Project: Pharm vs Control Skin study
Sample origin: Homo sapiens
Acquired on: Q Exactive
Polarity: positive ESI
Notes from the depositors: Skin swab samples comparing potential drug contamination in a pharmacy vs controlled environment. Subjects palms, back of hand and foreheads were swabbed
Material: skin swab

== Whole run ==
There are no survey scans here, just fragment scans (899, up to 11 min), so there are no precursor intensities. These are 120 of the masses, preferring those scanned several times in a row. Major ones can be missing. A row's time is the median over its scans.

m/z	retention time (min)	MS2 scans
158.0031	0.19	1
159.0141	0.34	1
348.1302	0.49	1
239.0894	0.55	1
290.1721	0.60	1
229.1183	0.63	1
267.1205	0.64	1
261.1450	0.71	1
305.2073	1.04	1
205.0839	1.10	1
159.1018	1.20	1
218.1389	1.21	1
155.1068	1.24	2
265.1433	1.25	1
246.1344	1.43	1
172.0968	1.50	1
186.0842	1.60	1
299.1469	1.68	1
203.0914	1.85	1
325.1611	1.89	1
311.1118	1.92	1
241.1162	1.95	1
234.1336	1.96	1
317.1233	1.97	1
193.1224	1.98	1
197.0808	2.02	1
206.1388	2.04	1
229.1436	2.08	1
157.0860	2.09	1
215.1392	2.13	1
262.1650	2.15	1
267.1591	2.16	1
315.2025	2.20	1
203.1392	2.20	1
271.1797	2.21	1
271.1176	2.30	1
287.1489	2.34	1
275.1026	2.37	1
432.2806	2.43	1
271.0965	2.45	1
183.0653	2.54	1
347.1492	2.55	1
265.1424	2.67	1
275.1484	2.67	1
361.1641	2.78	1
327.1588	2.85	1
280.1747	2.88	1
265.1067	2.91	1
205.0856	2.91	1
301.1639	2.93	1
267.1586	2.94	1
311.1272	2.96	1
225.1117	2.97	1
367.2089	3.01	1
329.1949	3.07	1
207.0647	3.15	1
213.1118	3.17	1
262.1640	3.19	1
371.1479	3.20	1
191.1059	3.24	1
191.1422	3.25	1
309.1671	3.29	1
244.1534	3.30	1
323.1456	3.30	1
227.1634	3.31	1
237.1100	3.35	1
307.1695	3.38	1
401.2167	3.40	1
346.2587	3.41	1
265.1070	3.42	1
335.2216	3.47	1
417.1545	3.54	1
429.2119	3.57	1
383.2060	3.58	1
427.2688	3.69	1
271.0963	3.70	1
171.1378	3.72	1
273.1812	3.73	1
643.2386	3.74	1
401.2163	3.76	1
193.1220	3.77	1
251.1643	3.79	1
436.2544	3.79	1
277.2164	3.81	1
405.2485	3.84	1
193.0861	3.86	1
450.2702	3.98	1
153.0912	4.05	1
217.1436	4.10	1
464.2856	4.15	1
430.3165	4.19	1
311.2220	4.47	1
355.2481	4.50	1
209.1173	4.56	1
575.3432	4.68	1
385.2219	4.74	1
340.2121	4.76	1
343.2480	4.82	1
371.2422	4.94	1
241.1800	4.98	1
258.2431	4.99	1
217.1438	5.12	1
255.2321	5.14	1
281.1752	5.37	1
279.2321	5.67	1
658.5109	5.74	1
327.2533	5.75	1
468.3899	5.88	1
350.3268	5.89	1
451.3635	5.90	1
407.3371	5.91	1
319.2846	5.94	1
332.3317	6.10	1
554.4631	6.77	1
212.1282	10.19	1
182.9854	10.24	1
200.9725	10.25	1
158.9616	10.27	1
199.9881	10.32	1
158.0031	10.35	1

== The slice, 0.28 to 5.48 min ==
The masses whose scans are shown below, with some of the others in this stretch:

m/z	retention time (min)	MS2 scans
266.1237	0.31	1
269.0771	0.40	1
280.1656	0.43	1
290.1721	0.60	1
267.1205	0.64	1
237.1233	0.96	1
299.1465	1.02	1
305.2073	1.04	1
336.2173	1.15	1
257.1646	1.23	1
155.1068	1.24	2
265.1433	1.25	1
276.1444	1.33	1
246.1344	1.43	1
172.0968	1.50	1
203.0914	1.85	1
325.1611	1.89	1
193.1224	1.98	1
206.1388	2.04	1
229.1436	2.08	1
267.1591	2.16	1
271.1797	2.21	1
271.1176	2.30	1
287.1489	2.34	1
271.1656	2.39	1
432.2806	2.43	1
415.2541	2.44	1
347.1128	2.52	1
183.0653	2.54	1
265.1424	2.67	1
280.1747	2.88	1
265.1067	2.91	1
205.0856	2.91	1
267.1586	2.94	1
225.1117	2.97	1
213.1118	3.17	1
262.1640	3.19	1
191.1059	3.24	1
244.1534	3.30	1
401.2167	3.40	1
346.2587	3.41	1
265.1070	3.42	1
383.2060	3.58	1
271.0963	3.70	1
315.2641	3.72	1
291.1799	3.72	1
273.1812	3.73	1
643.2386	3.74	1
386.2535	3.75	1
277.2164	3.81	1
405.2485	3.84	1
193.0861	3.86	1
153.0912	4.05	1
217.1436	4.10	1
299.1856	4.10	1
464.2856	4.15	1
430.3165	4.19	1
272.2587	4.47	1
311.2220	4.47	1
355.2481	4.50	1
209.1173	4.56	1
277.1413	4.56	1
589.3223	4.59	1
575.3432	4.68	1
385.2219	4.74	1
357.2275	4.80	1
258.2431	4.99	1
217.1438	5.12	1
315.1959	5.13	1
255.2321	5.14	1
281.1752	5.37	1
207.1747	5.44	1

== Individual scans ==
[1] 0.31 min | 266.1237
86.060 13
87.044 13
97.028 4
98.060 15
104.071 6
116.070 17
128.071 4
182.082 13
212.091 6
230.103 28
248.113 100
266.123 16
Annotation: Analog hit: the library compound | CC(NC(C=O)C(O)C(O)C(O)CO)C(O)O | [M+H]+ | delta +12.0000 | +C. Formula C10H19NO7, [M+H]+. The scaffold is a hypothesis.
Fragment ions:
- m/z 86.060 C4H8NO+
- m/z 97.028 C5H5O2+
- m/z 98.060 C5H8NO+
- m/z 104.071 C4H10NO2+
- m/z 116.070 C5H10NO2+
- m/z 128.071 C6H10NO2+
- m/z 182.082 C9H12NO3+
- m/z 212.091 C10H14NO4+
- m/z 230.103 C10H16NO5+
- m/z 248.113 C10H18NO6+
- m/z 266.123 C10H20NO7+ (precursor)

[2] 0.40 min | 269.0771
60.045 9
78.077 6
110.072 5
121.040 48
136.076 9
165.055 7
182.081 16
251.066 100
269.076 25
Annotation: Likely formula C11H12N2O6 ([M+H]+, ion C11H13N2O6+). (p = 0.85).
Candidates for C11H12N2O6 [M+H]+, with the chance of each:
- 11% 2-[(2-oxo-1H-pyridine-3-carbonyl)amino]pentanedioic acid, O=C(O)CCC(NC(=O)c1ccc[nH]c1=O)C(=O)O
- 89% other
Fragment ions:
- m/z 60.045 C2H6NO+
- m/z 121.040 C6H5N2O+
- m/z 136.076 C8H10NO+
- m/z 165.055 C9H9O3+
- m/z 182.081 C9H12NO3+
- m/z 251.066 C11H11N2O5+
- m/z 269.076 C11H13N2O6+ (precursor)

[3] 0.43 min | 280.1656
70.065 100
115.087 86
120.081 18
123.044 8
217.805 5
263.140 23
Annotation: Likely formula C14H21N3O3 ([M+H]+, ion C14H22N3O3+). (p = 1.00). Likely class: Carboxylic acids and derivatives.
Candidates for C14H21N3O3 [M+H]+, with the chance of each:
- 16% 2-[[(2R)-2,5-diaminopentanoyl]amino]-3-phenylpropanoic acid, NCCCC(N)C(=O)NC(Cc1ccccc1)C(=O)O (in silico)
- 84% other
Fragment ions:
- m/z 70.065 C4H8N+
- m/z 115.087 C5H11N2O+
- m/z 120.081 C8H10N+
- m/z 123.044 C7H7O2+
- m/z 263.140 C14H19N2O3+

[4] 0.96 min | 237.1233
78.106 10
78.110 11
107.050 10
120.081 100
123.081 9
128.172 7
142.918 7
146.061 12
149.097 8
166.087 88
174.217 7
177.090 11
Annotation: Likely formula C12H16N2O3 ([M+H]+, ion C12H17N2O3+). (p = 0.95). Likely class: Carboxylic acids and derivatives.
Candidates for C12H16N2O3 [M+H]+, with the chance of each:
- 29% Ala-phe, CC(N)C(=O)NC(Cc1ccccc1)C(=O)O
- 71% other
Fragment ions:
- m/z 107.050 C7H7O+
- m/z 120.081 C8H10N+
- m/z 146.061 C9H8NO+
- m/z 149.097 C10H13O+
- m/z 166.087 C9H12NO2+

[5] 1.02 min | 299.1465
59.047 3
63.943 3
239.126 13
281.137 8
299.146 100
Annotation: The ion is C13H24NaO6+. (p = 0.99).
Fragment ions:
- m/z 239.126 C11H20NaO4+
- m/z 281.137 C13H22NaO5+
- m/z 299.146 C13H24NaO6+ (precursor)

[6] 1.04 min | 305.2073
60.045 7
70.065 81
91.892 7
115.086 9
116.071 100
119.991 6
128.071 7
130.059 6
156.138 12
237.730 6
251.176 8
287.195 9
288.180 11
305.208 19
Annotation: Likely formula C14H28N2O5 ([M+H]+, ion C14H29N2O5+). (p = 0.94).
Candidates for C14H28N2O5 [M+H]+, with the chance of each:
- 8% CC(O)CCCCC(O)CC(=O)NC(CCCN)C(=O)O (in silico)
- 8% NCCCC(NC(=O)CC(O)CCCCCCO)C(=O)O (in silico)
- 3% CCCCCC(O)C(O)CC(=O)NC(CCCN)C(=O)O (in silico)
- 81% other
Fragment ions:
- m/z 60.045 C2H6NO+
- m/z 70.065 C4H8N+
- m/z 115.086 C5H11N2O+
- m/z 116.071 C5H10NO2+
- m/z 128.071 C6H10NO2+
- m/z 156.138 C9H18NO+
- m/z 251.176 C14H23N2O2+
- m/z 288.180 C14H26NO5+
- m/z 305.208 C14H29N2O5+ (precursor)

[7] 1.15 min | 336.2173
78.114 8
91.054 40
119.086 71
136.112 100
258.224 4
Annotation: The ion is C19H30NO4+. (p = 1.00).
Candidates for C19H26O4 [M+NH4]+, with the chance of each:
- 16% Cc1ccc(C(C)OC(=O)C2(C)CCC(C(=O)O)C2(C)C)cc1
- 84% other
Fragment ions:
- m/z 91.054 C7H7+
- m/z 119.086 C9H11+
- m/z 136.112 C9H14N+

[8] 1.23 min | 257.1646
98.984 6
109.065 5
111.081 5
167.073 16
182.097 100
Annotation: Likely formula C16H20N2O ([M+H]+, ion C16H21N2O+). (p = 0.93).
Candidates for C16H20N2O [M+H]+, with the chance of each:
- 51% N-methyl-2-(1-phenyl-1-pyridin-2-ylethoxy)ethanamine, CNCCOC(C)(c1ccccc1)c1ccccn1
- 3% CC(OCCCN)(c1ccccc1)c1ccccn1 (in silico)
- 46% other
Fragment ions:
- m/z 109.065 C7H9O+
- m/z 111.081 C7H11O+
- m/z 167.073 C12H9N+•
- m/z 182.097 C13H12N+

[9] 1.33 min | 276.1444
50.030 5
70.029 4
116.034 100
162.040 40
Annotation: Likely formula C12H21NO6 ([M+H]+, ion C12H22NO6+). (p = 0.91). Likely class: Carboxylic acids and derivatives.
Fragment ions:
- m/z 70.029 C3H4NO+
- m/z 116.034 C4H6NO3+
- m/z 162.040 C5H8NO5+

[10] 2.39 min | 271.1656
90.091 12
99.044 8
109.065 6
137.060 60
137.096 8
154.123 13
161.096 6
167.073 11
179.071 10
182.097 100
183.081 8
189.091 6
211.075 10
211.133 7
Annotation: The ion is C13H23N2O4+. Another ion of the same compound would help confirm this. (p = 0.96).
Fragment ions:
- m/z 90.091 C4H12NO+
- m/z 99.044 C5H7O2+
- m/z 109.065 C7H9O+
- m/z 137.060 C8H9O2+
- m/z 137.096 C9H13O+
- m/z 154.123 C9H16NO+
- m/z 161.096 C11H13O+
- m/z 167.073 C12H9N+•
- m/z 179.071 C10H11O3+
- m/z 182.097 C13H12N+
- m/z 189.091 C12H13O2+
- m/z 211.133 C12H19O3+

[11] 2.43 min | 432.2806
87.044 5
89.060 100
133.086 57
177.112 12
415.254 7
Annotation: Likely Nonaethylene glycol, OCCOCCOCCOCCOCCOCCOCCOCCOCCO (C18H38O10, [M+NH4]+). (p = 0.88). Likely class: Organooxygen compounds.
Candidates for C18H38O10 [M+NH4]+, with the chance of each:
- 88% Nonaethylene glycol, OCCOCCOCCOCCOCCOCCOCCOCCOCCO
- 12% other
Fragment ions:
- m/z 87.044 C4H7O2+
- m/z 89.060 C4H9O2+ (*CCOCCO)
- m/z 133.086 C6H13O3+ (*CCOCCOCCO)
- m/z 177.112 C8H17O4+ (*CCOCCOCCOCCO)
- m/z 415.254 C18H39O10+

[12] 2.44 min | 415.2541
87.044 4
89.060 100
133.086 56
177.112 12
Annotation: Comes out with scan 11, and together they fit one molecule, C18H38O10, as [M+NH4]+ there and [M+H]+ here. Formula C18H38O10, ion [M+H]+. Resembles Nonaethylene glycol (OCCOCCOCCOCCOCCOCCOCCOCCOCCO) but not peak for peak; possibly an isomer.
Fragment ions:
- m/z 87.044 C4H7O2+
- m/z 89.060 C4H9O2+
- m/z 133.086 C6H13O3+
- m/z 177.112 C8H17O4+

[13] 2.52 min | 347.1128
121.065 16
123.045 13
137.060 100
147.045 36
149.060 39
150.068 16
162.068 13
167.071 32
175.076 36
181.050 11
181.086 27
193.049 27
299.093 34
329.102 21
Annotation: The ion is C18H19O7+. (p = 1.00).
Candidates for C18H20O8 [M+H-H2O]+, with the chance of each:
- 10% guaiacylglycerol-beta-vanillic acid ether, COc1cc(C(O)C(CO)Oc2ccc(C(=O)O)cc2OC)ccc1O
- 90% other
Fragment ions:
- m/z 121.065 C8H9O+
- m/z 123.045 C7H7O2+
- m/z 137.060 C8H9O2+
- m/z 147.045 C9H7O2+
- m/z 149.060 C9H9O2+
- m/z 150.068 C9H10O2+•
- m/z 162.068 C10H10O2+•
- m/z 167.071 C9H11O3+
- m/z 175.076 C11H11O2+
- m/z 181.050 C9H9O4+
- m/z 181.086 C10H13O3+
- m/z 193.049 C10H9O4+
- m/z 329.102 C18H17O6+

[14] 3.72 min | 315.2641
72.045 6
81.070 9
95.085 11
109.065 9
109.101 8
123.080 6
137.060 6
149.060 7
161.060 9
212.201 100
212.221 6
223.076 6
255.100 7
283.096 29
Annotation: [M+H]+ of C17H34N2O3; best candidate, uncertain: 2-[3-(decanoylamino)propyl-dimethylazaniumyl]acetate, CCCCCCCCCC(=O)NCCC[N+](C)(C)CC(=O)[O-]. (p = 0.66).
Candidates for C17H34N2O3 [M+H]+, with the chance of each:
- 66% 2-[3-(decanoylamino)propyl-dimethylazaniumyl]acetate, CCCCCCCCCC(=O)NCCC[N+](C)(C)CC(=O)[O-]
- 34% other
Fragment ions:
- m/z 72.045 C3H6NO+
- m/z 81.070 C6H9+
- m/z 95.085 C7H11+
- m/z 109.065 C7H9O+
- m/z 109.101 C8H13+
- m/z 137.060 C8H9O2+
- m/z 149.060 C9H9O2+
- m/z 212.201 C13H26NO+

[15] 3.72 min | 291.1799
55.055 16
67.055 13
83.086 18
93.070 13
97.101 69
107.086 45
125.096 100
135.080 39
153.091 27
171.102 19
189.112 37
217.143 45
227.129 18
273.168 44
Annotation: Likely formula C14H26O6 ([M+H]+, ion C14H27O6+). (p = 0.99).
Candidates for C14H26O6 [M+H]+, with the chance of each:
- 18% 9-O-(2,3-dihydroxypropyl) 1-O-ethyl nonanedioate, CCOC(=O)CCCCCCCC(=O)OCC(O)CO (in silico)
- 82% other
Fragment ions:
- m/z 55.055 C4H7+
- m/z 67.055 C5H7+
- m/z 83.086 C6H11+
- m/z 93.070 C7H9+
- m/z 97.101 C7H13+
- m/z 107.086 C8H11+
- m/z 125.096 C8H13O+
- m/z 135.080 C9H11O+
- m/z 153.091 C9H13O2+
- m/z 171.102 C9H15O3+
- m/z 189.112 C9H17O4+
- m/z 217.143 C11H21O4+
- m/z 227.129 C12H19O4+

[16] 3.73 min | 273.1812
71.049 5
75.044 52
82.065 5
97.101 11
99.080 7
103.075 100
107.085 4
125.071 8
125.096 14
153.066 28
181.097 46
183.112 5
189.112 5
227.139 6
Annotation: Best ion formula, uncertain: C13H25N2O4+. (p = 0.56).
Fragment ions:
- m/z 71.049 C4H7O+
- m/z 75.044 C3H7O2+
- m/z 82.065 C5H8N+
- m/z 97.101 C7H13+
- m/z 99.080 C6H11O+
- m/z 103.075 C5H11O2+
- m/z 107.085 C8H11+
- m/z 125.071 C6H9N2O+
- m/z 125.096 C8H13O+
- m/z 183.112 C9H15N2O2+
- m/z 189.112 C9H17O4+
- m/z 227.139 C11H19N2O3+

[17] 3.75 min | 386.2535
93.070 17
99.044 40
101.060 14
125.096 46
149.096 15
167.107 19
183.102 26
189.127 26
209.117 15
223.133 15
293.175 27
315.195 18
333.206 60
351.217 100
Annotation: Best ion formula, uncertain: C20H36NO6+. (p = 0.85).
Fragment ions:
- m/z 93.070 C7H9+
- m/z 99.044 C5H7O2+
- m/z 101.060 C5H9O2+
- m/z 125.096 C8H13O+
- m/z 149.096 C10H13O+
- m/z 167.107 C10H15O2+
- m/z 183.102 C10H15O3+
- m/z 189.127 C13H17O+
- m/z 209.117 C12H17O3+
- m/z 223.133 C13H19O3+
- m/z 293.175 C17H25O4+
- m/z 315.195 C20H27O3+
- m/z 333.206 C20H29O4+
- m/z 351.217 C20H31O5+

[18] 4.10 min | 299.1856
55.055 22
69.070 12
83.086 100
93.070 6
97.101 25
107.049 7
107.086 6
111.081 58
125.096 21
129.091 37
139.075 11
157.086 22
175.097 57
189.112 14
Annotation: Best ion formula, uncertain: C16H27O5+. (p = 0.81).
Fragment ions:
- m/z 55.055 C4H7+
- m/z 69.070 C5H9+
- m/z 83.086 C6H11+
- m/z 93.070 C7H9+
- m/z 97.101 C7H13+
- m/z 107.049 C7H7O+
- m/z 107.086 C8H11+
- m/z 111.081 C7H11O+
- m/z 125.096 C8H13O+
- m/z 129.091 C7H13O2+
- m/z 139.075 C8H11O2+
- m/z 157.086 C8H13O3+
- m/z 175.097 C8H15O4+
- m/z 189.112 C9H17O4+

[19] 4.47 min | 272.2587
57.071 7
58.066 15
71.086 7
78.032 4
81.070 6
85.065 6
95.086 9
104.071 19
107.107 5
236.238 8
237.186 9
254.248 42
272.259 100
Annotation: The ion is C16H34NO2+. (p = 1.00). Likely class: Fatty Acyls.
Fragment ions:
- m/z 57.071 C4H9+
- m/z 58.066 C3H8N+
- m/z 71.086 C5H11+
- m/z 81.070 C6H9+
- m/z 85.065 C5H9O+
- m/z 95.086 C7H11+
- m/z 104.071 C4H10NO2+
- m/z 236.238 C16H30N+
- m/z 254.248 C16H32NO+
- m/z 272.259 C16H34NO2+ (precursor)

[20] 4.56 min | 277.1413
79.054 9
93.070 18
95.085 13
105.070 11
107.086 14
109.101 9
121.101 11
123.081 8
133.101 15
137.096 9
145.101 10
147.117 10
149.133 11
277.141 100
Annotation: Likely formula C14H22O4 ([M+Na]+, ion C14H22NaO4+). (p = 0.90).
Fragment ions:
- m/z 79.054 C6H7+
- m/z 93.070 C7H9+
- m/z 95.085 C7H11+
- m/z 105.070 C8H9+
- m/z 107.086 C8H11+
- m/z 109.101 C8H13+
- m/z 121.101 C9H13+
- m/z 133.101 C10H13+
- m/z 137.096 C9H13O+
- m/z 145.101 C11H13+
- m/z 147.117 C11H15+
- m/z 149.133 C11H17+
- m/z 277.141 C14H22NaO4+ (precursor)

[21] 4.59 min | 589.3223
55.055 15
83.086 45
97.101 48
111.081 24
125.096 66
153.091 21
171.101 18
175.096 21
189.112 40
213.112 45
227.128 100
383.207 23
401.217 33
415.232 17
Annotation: The ion is C29H49O12+. (p = 1.00). Likely class: Glycerolipids.
Fragment ions:
- m/z 55.055 C4H7+
- m/z 83.086 C6H11+
- m/z 97.101 C7H13+
- m/z 111.081 C7H11O+
- m/z 125.096 C8H13O+
- m/z 153.091 C9H13O2+
- m/z 171.101 C9H15O3+
- m/z 175.096 C8H15O4+
- m/z 189.112 C9H17O4+
- m/z 213.112 C11H17O4+
- m/z 227.128 C12H19O4+
- m/z 383.207 C20H31O7+
- m/z 401.217 C20H33O8+
- m/z 415.232 C21H35O8+

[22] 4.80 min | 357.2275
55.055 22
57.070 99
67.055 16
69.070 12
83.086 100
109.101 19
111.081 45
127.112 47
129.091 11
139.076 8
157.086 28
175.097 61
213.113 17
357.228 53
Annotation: Best ion formula, uncertain: C19H33O6+. (p = 0.69).
Fragment ions:
- m/z 55.055 C4H7+
- m/z 57.070 C4H9+
- m/z 67.055 C5H7+
- m/z 69.070 C5H9+
- m/z 83.086 C6H11+
- m/z 109.101 C8H13+
- m/z 111.081 C7H11O+
- m/z 127.112 C8H15O+
- m/z 129.091 C7H13O2+
- m/z 139.076 C8H11O2+
- m/z 157.086 C8H13O3+
- m/z 175.097 C8H15O4+
- m/z 213.113 C11H17O4+
- m/z 357.228 C19H33O6+ (precursor)

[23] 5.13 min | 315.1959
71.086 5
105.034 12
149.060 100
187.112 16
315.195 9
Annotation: The ion is C20H27O3+. (p = 1.00).
Fragment ions:
- m/z 71.086 C5H11+
- m/z 105.034 C7H5O+
- m/z 149.060 C9H9O2+
- m/z 187.112 C13H15O+
- m/z 315.195 C20H27O3+ (precursor)

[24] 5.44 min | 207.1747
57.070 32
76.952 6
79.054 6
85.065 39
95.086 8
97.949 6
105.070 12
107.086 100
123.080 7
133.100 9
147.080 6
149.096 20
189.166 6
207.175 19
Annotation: The ion is C14H23O+. (p = 1.00).
Fragment ions:
- m/z 57.070 C4H9+
- m/z 79.054 C6H7+
- m/z 85.065 C5H9O+
- m/z 95.086 C7H11+
- m/z 105.070 C8H9+
- m/z 107.086 C8H11+
- m/z 133.100 C10H13+
- m/z 149.096 C10H13O+
- m/z 207.175 C14H23O+ (precursor)

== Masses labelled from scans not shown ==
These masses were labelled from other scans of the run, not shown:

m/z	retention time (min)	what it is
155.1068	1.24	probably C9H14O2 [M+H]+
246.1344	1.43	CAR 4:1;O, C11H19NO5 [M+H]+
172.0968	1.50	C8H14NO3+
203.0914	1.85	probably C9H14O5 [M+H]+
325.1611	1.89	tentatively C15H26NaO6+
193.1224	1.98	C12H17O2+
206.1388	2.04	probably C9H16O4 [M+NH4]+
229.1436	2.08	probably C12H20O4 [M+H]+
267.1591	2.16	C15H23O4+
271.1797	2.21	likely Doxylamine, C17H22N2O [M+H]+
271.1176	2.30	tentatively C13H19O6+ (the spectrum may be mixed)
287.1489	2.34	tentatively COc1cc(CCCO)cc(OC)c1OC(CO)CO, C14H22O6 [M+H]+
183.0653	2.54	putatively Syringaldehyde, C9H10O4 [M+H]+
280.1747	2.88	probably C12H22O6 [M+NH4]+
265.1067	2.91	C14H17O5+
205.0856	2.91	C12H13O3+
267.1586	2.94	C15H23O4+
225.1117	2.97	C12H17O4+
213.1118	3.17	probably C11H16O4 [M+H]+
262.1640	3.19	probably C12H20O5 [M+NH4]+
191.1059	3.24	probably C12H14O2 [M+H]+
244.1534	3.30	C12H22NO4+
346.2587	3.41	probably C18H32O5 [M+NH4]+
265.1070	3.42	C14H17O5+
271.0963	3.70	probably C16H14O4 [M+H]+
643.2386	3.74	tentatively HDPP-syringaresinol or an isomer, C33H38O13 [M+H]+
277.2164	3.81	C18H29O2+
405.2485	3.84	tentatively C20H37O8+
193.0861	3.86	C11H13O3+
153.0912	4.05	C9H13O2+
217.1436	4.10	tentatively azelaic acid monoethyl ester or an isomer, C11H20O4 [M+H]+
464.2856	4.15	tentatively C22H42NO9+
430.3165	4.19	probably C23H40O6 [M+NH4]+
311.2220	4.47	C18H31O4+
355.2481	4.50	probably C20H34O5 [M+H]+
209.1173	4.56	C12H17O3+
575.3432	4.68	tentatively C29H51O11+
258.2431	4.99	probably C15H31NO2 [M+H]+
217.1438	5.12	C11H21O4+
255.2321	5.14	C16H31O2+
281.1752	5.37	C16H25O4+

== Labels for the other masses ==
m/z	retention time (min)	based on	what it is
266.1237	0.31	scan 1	probably C10H19NO7 [M+H]+
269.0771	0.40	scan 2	probably C11H12N2O6 [M+H]+
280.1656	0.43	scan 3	probably C14H21N3O3 [M+H]+
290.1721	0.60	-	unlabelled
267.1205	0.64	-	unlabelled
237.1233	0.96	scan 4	probably C12H16N2O3 [M+H]+
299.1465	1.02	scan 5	C13H24NaO6+
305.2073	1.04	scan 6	probably C14H28N2O5 [M+H]+
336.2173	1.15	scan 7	C19H30NO4+
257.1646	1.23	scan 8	probably C16H20N2O [M+H]+
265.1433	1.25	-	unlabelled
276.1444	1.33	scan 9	probably C12H21NO6 [M+H]+
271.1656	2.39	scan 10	probably C13H23N2O4+
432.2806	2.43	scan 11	likely Nonaethylene glycol, C18H38O10 [M+NH4]+, usually a lab contaminant
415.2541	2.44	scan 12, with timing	probably [M+H]+ of the molecule that gives 432.2806 (likely Nonaethylene glycol), usually a lab contaminant
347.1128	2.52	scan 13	C18H19O7+
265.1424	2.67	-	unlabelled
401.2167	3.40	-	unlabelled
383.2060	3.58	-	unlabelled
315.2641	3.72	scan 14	tentatively 2-[3-(decanoylamino)propyl-dimethylazaniumyl]acetate, C17H34N2O3 [M+H]+, usually a lab contaminant
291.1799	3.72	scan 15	probably C14H26O6 [M+H]+
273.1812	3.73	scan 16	tentatively C13H25N2O4+
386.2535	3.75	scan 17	tentatively C20H36NO6+
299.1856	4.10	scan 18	tentatively C16H27O5+
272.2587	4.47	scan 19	C16H34NO2+
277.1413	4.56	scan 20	probably C14H22O4 [M+Na]+
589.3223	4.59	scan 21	C29H49O12+
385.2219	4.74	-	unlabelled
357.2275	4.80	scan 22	tentatively C19H33O6+
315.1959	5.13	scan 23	C20H27O3+
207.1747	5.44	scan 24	C14H23O+

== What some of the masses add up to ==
- At 2.43 min, 2 masses probably come from one molecule, likely Nonaethylene glycol (C18H38O10), usually a lab contaminant: 432.2806 [M+NH4]+ and 415.2541 [M+H]+.